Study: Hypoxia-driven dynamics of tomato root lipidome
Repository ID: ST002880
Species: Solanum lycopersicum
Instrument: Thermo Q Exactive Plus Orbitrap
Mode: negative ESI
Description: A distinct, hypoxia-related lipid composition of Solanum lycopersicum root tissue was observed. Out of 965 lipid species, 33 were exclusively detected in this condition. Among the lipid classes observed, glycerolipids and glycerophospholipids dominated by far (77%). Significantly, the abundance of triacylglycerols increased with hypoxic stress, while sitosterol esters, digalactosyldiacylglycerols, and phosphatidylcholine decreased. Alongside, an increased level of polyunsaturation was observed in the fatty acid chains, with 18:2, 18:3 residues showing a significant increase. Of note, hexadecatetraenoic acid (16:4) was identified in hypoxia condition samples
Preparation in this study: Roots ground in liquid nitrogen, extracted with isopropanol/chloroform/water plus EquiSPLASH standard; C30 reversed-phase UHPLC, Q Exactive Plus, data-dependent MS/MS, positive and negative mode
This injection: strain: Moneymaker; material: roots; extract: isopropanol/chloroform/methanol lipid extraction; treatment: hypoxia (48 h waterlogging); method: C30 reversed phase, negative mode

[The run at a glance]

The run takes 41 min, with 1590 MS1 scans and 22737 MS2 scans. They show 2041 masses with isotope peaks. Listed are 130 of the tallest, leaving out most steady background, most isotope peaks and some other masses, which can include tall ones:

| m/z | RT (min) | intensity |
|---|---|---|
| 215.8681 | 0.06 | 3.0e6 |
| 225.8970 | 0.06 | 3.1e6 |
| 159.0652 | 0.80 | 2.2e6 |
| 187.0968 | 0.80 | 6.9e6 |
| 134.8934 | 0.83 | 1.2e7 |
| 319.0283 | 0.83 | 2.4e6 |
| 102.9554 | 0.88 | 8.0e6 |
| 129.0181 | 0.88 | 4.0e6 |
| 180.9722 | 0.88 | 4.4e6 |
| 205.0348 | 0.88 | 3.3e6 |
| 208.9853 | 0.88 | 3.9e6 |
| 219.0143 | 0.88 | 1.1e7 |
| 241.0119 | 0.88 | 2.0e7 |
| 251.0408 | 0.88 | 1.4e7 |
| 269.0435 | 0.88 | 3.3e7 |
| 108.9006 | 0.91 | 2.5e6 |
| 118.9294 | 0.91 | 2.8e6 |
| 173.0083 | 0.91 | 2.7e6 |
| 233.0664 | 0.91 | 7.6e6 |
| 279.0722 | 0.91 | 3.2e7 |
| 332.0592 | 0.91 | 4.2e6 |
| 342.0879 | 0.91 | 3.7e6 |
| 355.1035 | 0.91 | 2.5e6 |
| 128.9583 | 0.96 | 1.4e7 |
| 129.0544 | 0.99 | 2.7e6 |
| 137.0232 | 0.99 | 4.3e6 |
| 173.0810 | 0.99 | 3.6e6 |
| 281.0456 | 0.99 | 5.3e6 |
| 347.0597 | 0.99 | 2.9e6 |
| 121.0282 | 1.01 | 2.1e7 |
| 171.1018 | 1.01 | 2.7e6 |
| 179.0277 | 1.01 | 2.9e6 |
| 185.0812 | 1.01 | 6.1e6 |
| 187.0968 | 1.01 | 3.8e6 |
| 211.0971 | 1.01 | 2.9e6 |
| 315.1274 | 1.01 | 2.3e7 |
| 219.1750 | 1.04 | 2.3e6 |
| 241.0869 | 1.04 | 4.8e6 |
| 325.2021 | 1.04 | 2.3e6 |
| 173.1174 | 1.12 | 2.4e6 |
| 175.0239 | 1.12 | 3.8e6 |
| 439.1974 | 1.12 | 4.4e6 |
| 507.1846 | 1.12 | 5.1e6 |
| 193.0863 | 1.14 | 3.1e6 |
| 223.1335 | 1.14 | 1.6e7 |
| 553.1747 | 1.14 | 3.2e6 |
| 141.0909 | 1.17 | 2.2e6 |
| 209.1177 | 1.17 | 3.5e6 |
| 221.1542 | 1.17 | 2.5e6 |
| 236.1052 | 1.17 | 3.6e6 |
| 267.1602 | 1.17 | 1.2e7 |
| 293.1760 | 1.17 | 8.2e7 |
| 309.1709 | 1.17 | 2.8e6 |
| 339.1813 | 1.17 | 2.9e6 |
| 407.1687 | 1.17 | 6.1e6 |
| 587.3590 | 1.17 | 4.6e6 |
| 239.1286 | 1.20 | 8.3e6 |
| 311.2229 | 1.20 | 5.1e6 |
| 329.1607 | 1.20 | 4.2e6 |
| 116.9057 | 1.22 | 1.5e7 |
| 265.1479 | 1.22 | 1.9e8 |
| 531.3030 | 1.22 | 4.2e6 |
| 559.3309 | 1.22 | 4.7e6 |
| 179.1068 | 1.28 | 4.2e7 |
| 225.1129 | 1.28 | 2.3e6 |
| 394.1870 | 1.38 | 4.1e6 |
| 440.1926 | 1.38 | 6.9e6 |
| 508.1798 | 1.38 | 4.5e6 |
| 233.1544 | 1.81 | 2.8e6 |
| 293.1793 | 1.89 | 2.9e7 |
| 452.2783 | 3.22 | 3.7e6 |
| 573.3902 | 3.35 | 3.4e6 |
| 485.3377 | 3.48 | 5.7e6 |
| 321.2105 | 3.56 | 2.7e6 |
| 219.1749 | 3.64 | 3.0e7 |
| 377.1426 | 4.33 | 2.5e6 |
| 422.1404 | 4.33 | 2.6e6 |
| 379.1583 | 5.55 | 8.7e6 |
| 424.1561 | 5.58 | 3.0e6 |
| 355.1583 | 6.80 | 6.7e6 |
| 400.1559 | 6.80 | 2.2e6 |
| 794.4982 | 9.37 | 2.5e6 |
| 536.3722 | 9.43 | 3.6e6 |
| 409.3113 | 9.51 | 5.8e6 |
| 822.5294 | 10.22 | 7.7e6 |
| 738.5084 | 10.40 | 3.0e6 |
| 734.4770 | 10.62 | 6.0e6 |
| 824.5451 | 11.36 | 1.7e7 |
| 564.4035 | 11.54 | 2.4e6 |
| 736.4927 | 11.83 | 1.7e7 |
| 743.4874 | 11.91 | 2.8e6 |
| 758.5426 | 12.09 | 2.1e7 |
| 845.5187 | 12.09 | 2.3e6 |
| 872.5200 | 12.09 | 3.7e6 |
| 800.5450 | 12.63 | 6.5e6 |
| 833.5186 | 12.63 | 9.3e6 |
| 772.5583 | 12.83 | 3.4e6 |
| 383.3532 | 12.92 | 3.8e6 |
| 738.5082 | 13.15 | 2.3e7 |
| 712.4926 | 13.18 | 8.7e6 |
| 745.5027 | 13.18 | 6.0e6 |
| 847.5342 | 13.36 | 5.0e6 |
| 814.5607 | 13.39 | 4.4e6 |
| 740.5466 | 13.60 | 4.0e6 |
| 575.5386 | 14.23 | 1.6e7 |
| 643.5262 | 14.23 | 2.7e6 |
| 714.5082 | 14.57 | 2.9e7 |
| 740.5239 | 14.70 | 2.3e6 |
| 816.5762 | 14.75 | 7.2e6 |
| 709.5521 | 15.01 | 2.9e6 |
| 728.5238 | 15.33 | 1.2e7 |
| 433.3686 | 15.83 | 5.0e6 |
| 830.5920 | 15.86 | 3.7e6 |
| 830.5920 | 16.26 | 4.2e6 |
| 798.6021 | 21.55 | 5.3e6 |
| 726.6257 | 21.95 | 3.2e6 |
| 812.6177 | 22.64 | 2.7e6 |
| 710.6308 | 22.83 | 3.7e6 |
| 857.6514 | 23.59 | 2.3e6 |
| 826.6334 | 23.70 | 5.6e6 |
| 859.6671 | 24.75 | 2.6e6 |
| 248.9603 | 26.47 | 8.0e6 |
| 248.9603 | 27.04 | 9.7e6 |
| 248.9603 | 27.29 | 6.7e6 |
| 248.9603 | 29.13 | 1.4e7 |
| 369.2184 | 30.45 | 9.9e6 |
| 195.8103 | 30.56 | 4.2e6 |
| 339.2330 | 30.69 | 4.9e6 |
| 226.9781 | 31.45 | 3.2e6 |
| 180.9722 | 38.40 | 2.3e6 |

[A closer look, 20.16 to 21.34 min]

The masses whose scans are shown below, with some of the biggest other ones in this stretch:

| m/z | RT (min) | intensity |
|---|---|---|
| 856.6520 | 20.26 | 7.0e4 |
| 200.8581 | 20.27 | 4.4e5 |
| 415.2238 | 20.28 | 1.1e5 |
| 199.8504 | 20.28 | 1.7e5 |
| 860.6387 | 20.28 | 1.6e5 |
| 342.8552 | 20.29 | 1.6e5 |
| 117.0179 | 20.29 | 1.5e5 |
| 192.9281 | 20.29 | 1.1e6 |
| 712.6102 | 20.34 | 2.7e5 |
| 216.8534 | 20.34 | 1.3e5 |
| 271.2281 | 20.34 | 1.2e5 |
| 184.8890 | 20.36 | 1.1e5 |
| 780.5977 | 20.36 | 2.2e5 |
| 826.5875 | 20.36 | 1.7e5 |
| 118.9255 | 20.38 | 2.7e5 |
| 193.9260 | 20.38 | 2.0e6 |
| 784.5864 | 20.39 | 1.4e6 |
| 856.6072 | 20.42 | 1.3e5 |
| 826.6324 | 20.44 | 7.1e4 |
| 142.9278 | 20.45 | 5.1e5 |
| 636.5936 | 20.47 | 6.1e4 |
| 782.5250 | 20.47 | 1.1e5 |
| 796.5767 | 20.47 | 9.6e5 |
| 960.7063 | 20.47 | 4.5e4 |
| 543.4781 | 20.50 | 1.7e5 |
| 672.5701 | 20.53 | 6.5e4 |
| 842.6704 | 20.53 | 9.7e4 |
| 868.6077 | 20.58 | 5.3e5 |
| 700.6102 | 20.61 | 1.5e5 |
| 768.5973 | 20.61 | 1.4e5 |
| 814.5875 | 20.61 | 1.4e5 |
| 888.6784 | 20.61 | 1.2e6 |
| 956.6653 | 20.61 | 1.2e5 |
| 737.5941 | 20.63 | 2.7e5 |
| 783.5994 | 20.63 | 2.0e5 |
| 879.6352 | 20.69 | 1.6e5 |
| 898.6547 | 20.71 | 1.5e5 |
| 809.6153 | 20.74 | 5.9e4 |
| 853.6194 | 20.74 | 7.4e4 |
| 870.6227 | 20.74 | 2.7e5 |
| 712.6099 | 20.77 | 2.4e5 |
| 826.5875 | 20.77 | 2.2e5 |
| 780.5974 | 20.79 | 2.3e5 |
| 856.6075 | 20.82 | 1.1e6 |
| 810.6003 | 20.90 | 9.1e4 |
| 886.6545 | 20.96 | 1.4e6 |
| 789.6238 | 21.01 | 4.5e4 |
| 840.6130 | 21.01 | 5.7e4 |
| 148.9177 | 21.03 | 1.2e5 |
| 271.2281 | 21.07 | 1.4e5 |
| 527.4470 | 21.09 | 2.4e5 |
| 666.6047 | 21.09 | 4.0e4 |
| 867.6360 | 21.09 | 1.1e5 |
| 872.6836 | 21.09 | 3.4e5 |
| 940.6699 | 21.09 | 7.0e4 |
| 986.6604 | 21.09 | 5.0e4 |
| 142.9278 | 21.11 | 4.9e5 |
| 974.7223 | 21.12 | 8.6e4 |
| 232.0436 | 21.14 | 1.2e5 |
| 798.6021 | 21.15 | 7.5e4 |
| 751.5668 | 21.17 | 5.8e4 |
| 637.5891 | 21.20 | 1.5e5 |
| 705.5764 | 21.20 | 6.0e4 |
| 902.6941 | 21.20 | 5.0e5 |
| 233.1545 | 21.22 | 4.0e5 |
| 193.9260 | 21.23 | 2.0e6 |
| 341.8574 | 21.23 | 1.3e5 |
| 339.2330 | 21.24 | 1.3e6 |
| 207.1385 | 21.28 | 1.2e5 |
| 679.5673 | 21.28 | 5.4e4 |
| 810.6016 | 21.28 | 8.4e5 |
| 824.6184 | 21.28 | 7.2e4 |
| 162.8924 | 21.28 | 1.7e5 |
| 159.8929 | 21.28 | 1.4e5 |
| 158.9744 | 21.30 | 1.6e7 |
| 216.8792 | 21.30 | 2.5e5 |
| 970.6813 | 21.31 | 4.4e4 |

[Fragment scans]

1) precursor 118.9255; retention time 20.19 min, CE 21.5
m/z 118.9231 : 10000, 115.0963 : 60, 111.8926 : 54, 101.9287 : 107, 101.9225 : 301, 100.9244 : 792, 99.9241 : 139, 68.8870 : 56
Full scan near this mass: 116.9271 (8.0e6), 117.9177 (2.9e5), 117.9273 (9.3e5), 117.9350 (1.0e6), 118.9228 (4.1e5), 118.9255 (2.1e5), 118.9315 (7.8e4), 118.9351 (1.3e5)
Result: Likely inorganic or metal-containing ion. Estimated probability 0.80. The spectrum may be mixed.

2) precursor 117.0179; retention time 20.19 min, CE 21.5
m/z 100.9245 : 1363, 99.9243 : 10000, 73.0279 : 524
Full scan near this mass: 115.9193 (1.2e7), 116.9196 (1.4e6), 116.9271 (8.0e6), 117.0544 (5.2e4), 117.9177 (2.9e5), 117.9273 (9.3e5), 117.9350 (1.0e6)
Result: Likely inorganic or metal-containing ion. Estimated probability 0.80. The spectrum may be mixed.

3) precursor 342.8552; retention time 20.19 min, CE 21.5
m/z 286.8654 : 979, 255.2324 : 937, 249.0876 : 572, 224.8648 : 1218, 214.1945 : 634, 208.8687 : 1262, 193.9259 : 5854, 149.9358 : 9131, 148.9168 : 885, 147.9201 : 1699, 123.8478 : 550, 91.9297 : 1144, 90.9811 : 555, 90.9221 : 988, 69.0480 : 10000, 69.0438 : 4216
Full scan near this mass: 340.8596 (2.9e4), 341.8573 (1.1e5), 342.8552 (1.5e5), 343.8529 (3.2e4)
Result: Likely inorganic or metal-containing ion. Estimated probability 0.80.

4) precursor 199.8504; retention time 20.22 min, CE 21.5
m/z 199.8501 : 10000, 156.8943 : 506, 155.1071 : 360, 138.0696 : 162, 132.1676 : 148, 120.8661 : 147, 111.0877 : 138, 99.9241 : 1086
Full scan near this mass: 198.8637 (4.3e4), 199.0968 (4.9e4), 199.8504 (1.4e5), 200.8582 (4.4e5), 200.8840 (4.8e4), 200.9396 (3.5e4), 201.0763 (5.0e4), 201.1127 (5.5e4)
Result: Likely inorganic or metal-containing ion. Estimated probability 0.80.

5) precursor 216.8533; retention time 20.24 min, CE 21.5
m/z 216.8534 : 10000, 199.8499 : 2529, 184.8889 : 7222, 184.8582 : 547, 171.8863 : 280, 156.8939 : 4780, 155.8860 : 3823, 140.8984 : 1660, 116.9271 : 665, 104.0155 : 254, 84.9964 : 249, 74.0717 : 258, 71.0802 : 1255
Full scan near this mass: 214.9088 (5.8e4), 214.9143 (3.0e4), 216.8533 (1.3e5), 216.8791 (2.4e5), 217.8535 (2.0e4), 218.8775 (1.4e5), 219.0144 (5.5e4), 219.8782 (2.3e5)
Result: Likely inorganic or metal-containing ion. Estimated probability 0.80. The spectrum may be mixed.

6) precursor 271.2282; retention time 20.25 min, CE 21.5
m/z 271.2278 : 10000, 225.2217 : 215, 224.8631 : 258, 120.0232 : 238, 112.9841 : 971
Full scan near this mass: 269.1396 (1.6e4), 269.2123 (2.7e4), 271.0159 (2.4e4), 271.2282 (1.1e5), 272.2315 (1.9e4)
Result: Best ion formula, uncertain: C16H31O3-.

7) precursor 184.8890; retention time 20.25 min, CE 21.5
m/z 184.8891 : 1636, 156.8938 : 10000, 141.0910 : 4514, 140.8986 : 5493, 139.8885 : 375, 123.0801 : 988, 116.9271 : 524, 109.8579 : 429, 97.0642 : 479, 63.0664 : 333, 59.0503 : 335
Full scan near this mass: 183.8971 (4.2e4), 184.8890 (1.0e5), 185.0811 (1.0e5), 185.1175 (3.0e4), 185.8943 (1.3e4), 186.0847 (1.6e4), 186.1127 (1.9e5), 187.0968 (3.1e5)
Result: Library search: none. No confident formula. Neutral losses: CO to 156.8938, CO2 to 140.8986. The spectrum may be mixed.

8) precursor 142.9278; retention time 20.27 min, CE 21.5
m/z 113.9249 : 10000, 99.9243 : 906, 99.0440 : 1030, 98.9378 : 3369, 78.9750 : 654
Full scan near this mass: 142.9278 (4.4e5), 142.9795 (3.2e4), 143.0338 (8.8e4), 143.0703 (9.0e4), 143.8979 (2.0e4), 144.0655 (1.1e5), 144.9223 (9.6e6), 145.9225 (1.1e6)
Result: Likely inorganic or metal-containing ion. Estimated probability 0.80.

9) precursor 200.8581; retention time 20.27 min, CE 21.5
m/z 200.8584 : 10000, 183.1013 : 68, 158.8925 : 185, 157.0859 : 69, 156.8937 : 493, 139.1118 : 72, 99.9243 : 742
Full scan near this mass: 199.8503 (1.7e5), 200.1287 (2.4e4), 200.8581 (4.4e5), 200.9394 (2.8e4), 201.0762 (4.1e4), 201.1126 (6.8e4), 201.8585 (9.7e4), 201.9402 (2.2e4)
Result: Likely inorganic or metal-containing ion. Estimated probability 0.80.

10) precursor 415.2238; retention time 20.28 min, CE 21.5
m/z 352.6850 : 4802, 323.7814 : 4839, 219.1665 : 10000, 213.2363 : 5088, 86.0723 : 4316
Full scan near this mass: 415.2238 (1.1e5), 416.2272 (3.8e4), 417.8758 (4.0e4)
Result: Best ion formula, uncertain: C23H31N2O5-. Another ion of the same compound would help confirm this. Much of the strong signal is not assigned to this ion.

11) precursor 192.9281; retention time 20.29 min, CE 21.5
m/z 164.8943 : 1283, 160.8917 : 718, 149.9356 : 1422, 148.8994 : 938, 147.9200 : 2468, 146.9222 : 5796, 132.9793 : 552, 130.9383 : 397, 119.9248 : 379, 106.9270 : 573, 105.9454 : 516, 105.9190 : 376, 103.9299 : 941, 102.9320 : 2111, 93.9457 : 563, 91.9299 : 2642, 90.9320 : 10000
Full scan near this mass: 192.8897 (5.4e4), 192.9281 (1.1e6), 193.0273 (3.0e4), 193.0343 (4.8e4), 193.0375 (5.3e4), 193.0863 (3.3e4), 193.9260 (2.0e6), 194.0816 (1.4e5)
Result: Likely inorganic or metal-containing ion. Estimated probability 0.80.

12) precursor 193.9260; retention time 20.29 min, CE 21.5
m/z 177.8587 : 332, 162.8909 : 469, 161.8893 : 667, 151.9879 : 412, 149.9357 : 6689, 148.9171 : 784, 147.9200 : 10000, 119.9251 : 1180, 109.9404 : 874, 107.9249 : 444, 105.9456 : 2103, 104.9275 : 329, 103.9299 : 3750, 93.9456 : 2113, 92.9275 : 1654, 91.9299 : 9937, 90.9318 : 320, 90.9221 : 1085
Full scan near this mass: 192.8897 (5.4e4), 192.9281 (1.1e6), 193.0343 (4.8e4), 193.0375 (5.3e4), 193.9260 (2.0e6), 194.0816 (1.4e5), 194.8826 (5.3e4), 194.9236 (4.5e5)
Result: Likely inorganic or metal-containing ion. Estimated probability 0.80.

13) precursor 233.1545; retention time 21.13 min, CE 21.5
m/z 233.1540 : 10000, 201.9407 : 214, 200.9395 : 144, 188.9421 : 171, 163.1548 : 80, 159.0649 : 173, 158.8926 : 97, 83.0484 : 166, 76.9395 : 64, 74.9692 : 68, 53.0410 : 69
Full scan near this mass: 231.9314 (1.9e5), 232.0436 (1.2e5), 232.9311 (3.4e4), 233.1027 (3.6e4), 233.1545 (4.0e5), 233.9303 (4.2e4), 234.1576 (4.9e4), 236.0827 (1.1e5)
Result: Likely inorganic or metal-containing ion. A better scan would help confirm this. Estimated probability 0.78.

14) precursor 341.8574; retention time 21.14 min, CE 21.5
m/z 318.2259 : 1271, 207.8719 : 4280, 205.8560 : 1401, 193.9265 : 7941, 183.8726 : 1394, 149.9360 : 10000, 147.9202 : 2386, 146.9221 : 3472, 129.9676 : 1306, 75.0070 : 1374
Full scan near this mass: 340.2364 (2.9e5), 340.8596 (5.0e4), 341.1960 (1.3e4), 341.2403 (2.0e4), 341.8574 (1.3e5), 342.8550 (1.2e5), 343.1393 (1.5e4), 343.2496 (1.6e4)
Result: Likely inorganic or metal-containing ion. Estimated probability 0.80.

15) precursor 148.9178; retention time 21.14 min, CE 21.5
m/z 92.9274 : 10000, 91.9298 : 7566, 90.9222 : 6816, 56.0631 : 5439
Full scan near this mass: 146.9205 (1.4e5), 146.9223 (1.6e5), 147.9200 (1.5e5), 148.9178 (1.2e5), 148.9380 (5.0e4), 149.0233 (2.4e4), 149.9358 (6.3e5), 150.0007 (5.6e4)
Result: Likely inorganic or metal-containing ion. Estimated probability 0.65.

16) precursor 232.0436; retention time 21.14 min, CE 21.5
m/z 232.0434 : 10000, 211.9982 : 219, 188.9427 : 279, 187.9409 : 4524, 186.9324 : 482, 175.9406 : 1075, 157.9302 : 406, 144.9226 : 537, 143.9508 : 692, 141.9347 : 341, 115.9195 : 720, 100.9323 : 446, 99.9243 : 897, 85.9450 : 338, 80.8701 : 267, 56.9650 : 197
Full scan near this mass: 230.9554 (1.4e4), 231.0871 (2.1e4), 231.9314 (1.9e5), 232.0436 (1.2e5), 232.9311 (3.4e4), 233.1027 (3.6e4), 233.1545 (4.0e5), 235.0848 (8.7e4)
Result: Likely inorganic or metal-containing ion. Estimated probability 0.80. The spectrum may be mixed.

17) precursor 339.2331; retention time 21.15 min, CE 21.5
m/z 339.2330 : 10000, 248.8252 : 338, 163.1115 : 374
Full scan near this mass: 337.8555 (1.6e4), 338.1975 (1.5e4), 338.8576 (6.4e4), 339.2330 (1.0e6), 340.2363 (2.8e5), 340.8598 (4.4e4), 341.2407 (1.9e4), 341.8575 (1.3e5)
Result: Composition C23H31O2-; not identified further.

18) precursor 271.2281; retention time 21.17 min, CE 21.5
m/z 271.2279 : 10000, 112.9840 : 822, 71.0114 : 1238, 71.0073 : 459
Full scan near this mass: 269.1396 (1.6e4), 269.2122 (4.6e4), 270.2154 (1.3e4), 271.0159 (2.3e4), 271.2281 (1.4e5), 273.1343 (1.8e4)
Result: Best ion formula, uncertain: C16H31O3-.

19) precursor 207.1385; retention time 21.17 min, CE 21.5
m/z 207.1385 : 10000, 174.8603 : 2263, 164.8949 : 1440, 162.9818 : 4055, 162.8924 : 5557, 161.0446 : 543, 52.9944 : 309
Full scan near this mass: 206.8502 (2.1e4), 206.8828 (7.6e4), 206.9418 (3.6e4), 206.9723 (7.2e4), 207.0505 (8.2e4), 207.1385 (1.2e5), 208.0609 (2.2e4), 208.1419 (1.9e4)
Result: Composition C13H19O2-; not identified further. Possibly formed in the source. The spectrum may be mixed.

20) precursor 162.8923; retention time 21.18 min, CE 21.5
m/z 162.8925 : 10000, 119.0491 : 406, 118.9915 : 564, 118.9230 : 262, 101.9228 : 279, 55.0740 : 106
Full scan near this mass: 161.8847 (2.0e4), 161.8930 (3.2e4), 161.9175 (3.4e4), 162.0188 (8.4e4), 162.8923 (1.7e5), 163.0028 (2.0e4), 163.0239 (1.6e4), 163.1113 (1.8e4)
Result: Likely inorganic or metal-containing ion. A better scan would help confirm this. Estimated probability 0.78.

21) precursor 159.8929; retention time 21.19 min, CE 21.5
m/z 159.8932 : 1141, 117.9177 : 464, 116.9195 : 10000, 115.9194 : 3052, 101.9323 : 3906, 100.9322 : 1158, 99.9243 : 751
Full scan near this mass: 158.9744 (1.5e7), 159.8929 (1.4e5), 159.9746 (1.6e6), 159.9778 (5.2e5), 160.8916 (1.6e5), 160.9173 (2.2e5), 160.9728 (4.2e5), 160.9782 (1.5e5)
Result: Likely inorganic or metal-containing ion. Estimated probability 0.80. The spectrum may be mixed.

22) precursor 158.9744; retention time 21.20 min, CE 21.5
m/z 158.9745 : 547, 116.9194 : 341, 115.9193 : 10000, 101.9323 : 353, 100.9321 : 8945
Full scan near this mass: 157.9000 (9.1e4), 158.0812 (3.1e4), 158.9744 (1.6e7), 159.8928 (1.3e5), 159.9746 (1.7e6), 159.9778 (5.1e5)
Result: Likely inorganic or metal-containing ion. Estimated probability 0.80.

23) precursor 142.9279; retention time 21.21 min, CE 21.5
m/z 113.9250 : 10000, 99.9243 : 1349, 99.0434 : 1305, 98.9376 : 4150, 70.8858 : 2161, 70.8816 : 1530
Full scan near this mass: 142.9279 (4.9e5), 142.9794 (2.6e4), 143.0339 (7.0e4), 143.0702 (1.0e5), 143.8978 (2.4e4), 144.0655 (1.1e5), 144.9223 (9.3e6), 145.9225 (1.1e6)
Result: Likely inorganic or metal-containing ion. Estimated probability 0.80.

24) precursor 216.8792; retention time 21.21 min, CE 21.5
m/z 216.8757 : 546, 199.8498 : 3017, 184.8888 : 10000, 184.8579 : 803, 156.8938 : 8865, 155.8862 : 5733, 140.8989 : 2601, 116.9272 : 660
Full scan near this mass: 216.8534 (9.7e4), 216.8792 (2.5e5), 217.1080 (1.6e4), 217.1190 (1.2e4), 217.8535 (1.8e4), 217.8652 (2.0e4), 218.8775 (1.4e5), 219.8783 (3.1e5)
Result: Likely inorganic or metal-containing ion. Estimated probability 0.80.

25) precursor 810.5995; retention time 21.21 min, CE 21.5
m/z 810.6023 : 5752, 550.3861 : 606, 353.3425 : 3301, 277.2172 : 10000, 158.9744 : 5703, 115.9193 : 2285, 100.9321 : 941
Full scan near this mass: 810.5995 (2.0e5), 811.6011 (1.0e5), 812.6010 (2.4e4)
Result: Composition C46H85NO8P-; not identified further. Estimated probability 0.98. Class: Glycerophospholipids.
Peak assignments:
- 810.6023 = C46H85NO8P- precursor
- 550.3861 = C28H57NO7P-
- 353.3425 = C23H45O2-
- 277.2172 = C18H29O2-

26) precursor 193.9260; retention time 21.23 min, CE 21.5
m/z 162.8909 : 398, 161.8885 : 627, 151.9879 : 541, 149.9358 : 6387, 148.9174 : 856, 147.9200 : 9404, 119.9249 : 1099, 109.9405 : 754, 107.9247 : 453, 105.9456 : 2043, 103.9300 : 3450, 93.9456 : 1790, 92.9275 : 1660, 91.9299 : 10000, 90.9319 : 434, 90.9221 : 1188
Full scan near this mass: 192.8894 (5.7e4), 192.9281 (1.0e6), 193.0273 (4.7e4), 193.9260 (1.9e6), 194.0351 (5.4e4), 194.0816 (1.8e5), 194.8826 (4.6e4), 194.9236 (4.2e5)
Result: Likely inorganic or metal-containing ion. Estimated probability 0.80.

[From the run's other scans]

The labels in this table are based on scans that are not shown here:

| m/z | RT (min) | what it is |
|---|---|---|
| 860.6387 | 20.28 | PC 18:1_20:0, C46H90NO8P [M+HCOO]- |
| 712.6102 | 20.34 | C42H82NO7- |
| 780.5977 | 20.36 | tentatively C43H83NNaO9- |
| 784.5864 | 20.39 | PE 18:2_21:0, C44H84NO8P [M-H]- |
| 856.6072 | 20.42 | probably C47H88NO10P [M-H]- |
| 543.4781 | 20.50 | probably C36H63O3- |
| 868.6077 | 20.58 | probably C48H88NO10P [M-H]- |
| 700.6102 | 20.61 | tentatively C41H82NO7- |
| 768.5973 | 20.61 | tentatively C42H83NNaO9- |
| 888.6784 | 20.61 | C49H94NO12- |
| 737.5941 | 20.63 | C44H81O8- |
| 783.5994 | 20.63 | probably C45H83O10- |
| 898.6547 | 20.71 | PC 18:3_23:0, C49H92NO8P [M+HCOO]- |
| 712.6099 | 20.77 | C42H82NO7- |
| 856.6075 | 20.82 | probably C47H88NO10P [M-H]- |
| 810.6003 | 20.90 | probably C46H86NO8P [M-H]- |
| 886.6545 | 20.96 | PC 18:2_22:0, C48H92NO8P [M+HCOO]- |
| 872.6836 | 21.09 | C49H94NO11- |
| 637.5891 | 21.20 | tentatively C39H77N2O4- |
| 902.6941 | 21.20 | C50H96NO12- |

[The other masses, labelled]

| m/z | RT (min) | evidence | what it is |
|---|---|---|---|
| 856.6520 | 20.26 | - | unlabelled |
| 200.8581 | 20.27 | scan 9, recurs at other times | probably an inorganic or metal-containing ion (perhaps background, or a peak's tail) |
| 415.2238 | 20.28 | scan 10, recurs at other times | tentatively C23H31N2O5- (the spectrum may be mixed) (perhaps background, or a peak's tail) |
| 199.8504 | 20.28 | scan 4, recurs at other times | probably an inorganic or metal-containing ion (perhaps background, or a peak's tail) |
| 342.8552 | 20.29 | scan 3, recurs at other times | probably an inorganic or metal-containing ion (perhaps background, or a peak's tail) |
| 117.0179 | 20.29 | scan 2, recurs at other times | probably an inorganic or metal-containing ion (perhaps background, or a peak's tail) |
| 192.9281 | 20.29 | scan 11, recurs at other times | probably an inorganic or metal-containing ion (perhaps background, or a peak's tail) |
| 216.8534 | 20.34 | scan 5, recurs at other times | probably an inorganic or metal-containing ion (perhaps background, or a peak's tail) |
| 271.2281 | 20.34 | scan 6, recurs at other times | tentatively C16H31O3- (perhaps background, or a peak's tail) |
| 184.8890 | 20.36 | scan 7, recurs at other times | unlabelled (perhaps background, or a peak's tail) |
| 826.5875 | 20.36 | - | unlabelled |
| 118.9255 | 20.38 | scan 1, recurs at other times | probably an inorganic or metal-containing ion (perhaps background, or a peak's tail) |
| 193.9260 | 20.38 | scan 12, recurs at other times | probably an inorganic or metal-containing ion (perhaps background, or a peak's tail) |
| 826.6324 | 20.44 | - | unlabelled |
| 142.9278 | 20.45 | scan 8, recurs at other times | probably an inorganic or metal-containing ion (perhaps background, or a peak's tail) |
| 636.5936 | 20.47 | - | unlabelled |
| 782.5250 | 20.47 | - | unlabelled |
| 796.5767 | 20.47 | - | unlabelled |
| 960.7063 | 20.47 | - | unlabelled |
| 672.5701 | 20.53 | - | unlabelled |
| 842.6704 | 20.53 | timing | probably [M-H]- of the molecule that gives 888.6784 (C48H93NO10) |
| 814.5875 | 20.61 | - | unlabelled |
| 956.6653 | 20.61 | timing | probably [M+HCOO+HCOONa]- of the molecule that gives 888.6784 (C48H93NO10) |
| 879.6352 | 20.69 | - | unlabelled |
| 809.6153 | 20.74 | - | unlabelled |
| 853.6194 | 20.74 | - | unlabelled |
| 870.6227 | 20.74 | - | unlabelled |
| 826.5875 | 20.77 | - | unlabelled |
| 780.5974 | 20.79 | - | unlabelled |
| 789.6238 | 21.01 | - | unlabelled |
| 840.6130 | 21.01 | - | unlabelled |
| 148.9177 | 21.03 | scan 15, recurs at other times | probably an inorganic or metal-containing ion (perhaps background, or a peak's tail) |
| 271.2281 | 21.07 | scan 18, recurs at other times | tentatively C16H31O3- (perhaps background, or a peak's tail) |
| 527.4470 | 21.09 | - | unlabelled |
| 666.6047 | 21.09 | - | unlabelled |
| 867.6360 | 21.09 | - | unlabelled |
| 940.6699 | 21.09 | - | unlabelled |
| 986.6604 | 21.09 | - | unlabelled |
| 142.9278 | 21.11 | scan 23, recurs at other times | probably an inorganic or metal-containing ion (perhaps background, or a peak's tail) |
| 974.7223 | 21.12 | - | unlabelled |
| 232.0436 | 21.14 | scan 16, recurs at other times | probably an inorganic or metal-containing ion (perhaps background, or a peak's tail) |
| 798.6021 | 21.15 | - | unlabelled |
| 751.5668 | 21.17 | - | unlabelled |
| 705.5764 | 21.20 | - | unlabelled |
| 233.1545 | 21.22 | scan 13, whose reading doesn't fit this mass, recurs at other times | unlabelled (perhaps background, or a peak's tail) |
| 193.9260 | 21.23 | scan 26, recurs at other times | probably an inorganic or metal-containing ion (perhaps background, or a peak's tail) |
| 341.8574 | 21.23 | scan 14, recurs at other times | probably an inorganic or metal-containing ion (perhaps background, or a peak's tail) |
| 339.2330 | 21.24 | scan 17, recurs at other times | probably C23H31O2- (perhaps background, or a peak's tail) |
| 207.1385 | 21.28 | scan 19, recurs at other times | probably C13H19O2- (the spectrum may be mixed) (perhaps background, or a peak's tail) |
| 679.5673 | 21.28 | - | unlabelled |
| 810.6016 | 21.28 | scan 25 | C46H85NO8P- |
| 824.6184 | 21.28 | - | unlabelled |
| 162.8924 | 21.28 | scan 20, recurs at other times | probably an inorganic or metal-containing ion (perhaps background, or a peak's tail) |
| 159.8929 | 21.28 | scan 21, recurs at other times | probably an inorganic or metal-containing ion (perhaps background, or a peak's tail) |
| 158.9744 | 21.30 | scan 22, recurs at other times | probably an inorganic or metal-containing ion (perhaps background, or a peak's tail) |
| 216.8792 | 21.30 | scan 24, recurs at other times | probably an inorganic or metal-containing ion (perhaps background, or a peak's tail) |
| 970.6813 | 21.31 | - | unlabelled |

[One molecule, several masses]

- At 20.61 min, 3 masses probably come from one molecule, C48H93NO10: 888.6784 [M+HCOO]-, 842.6704 [M-H]- and 956.6653 [M+HCOO+HCOONa]-.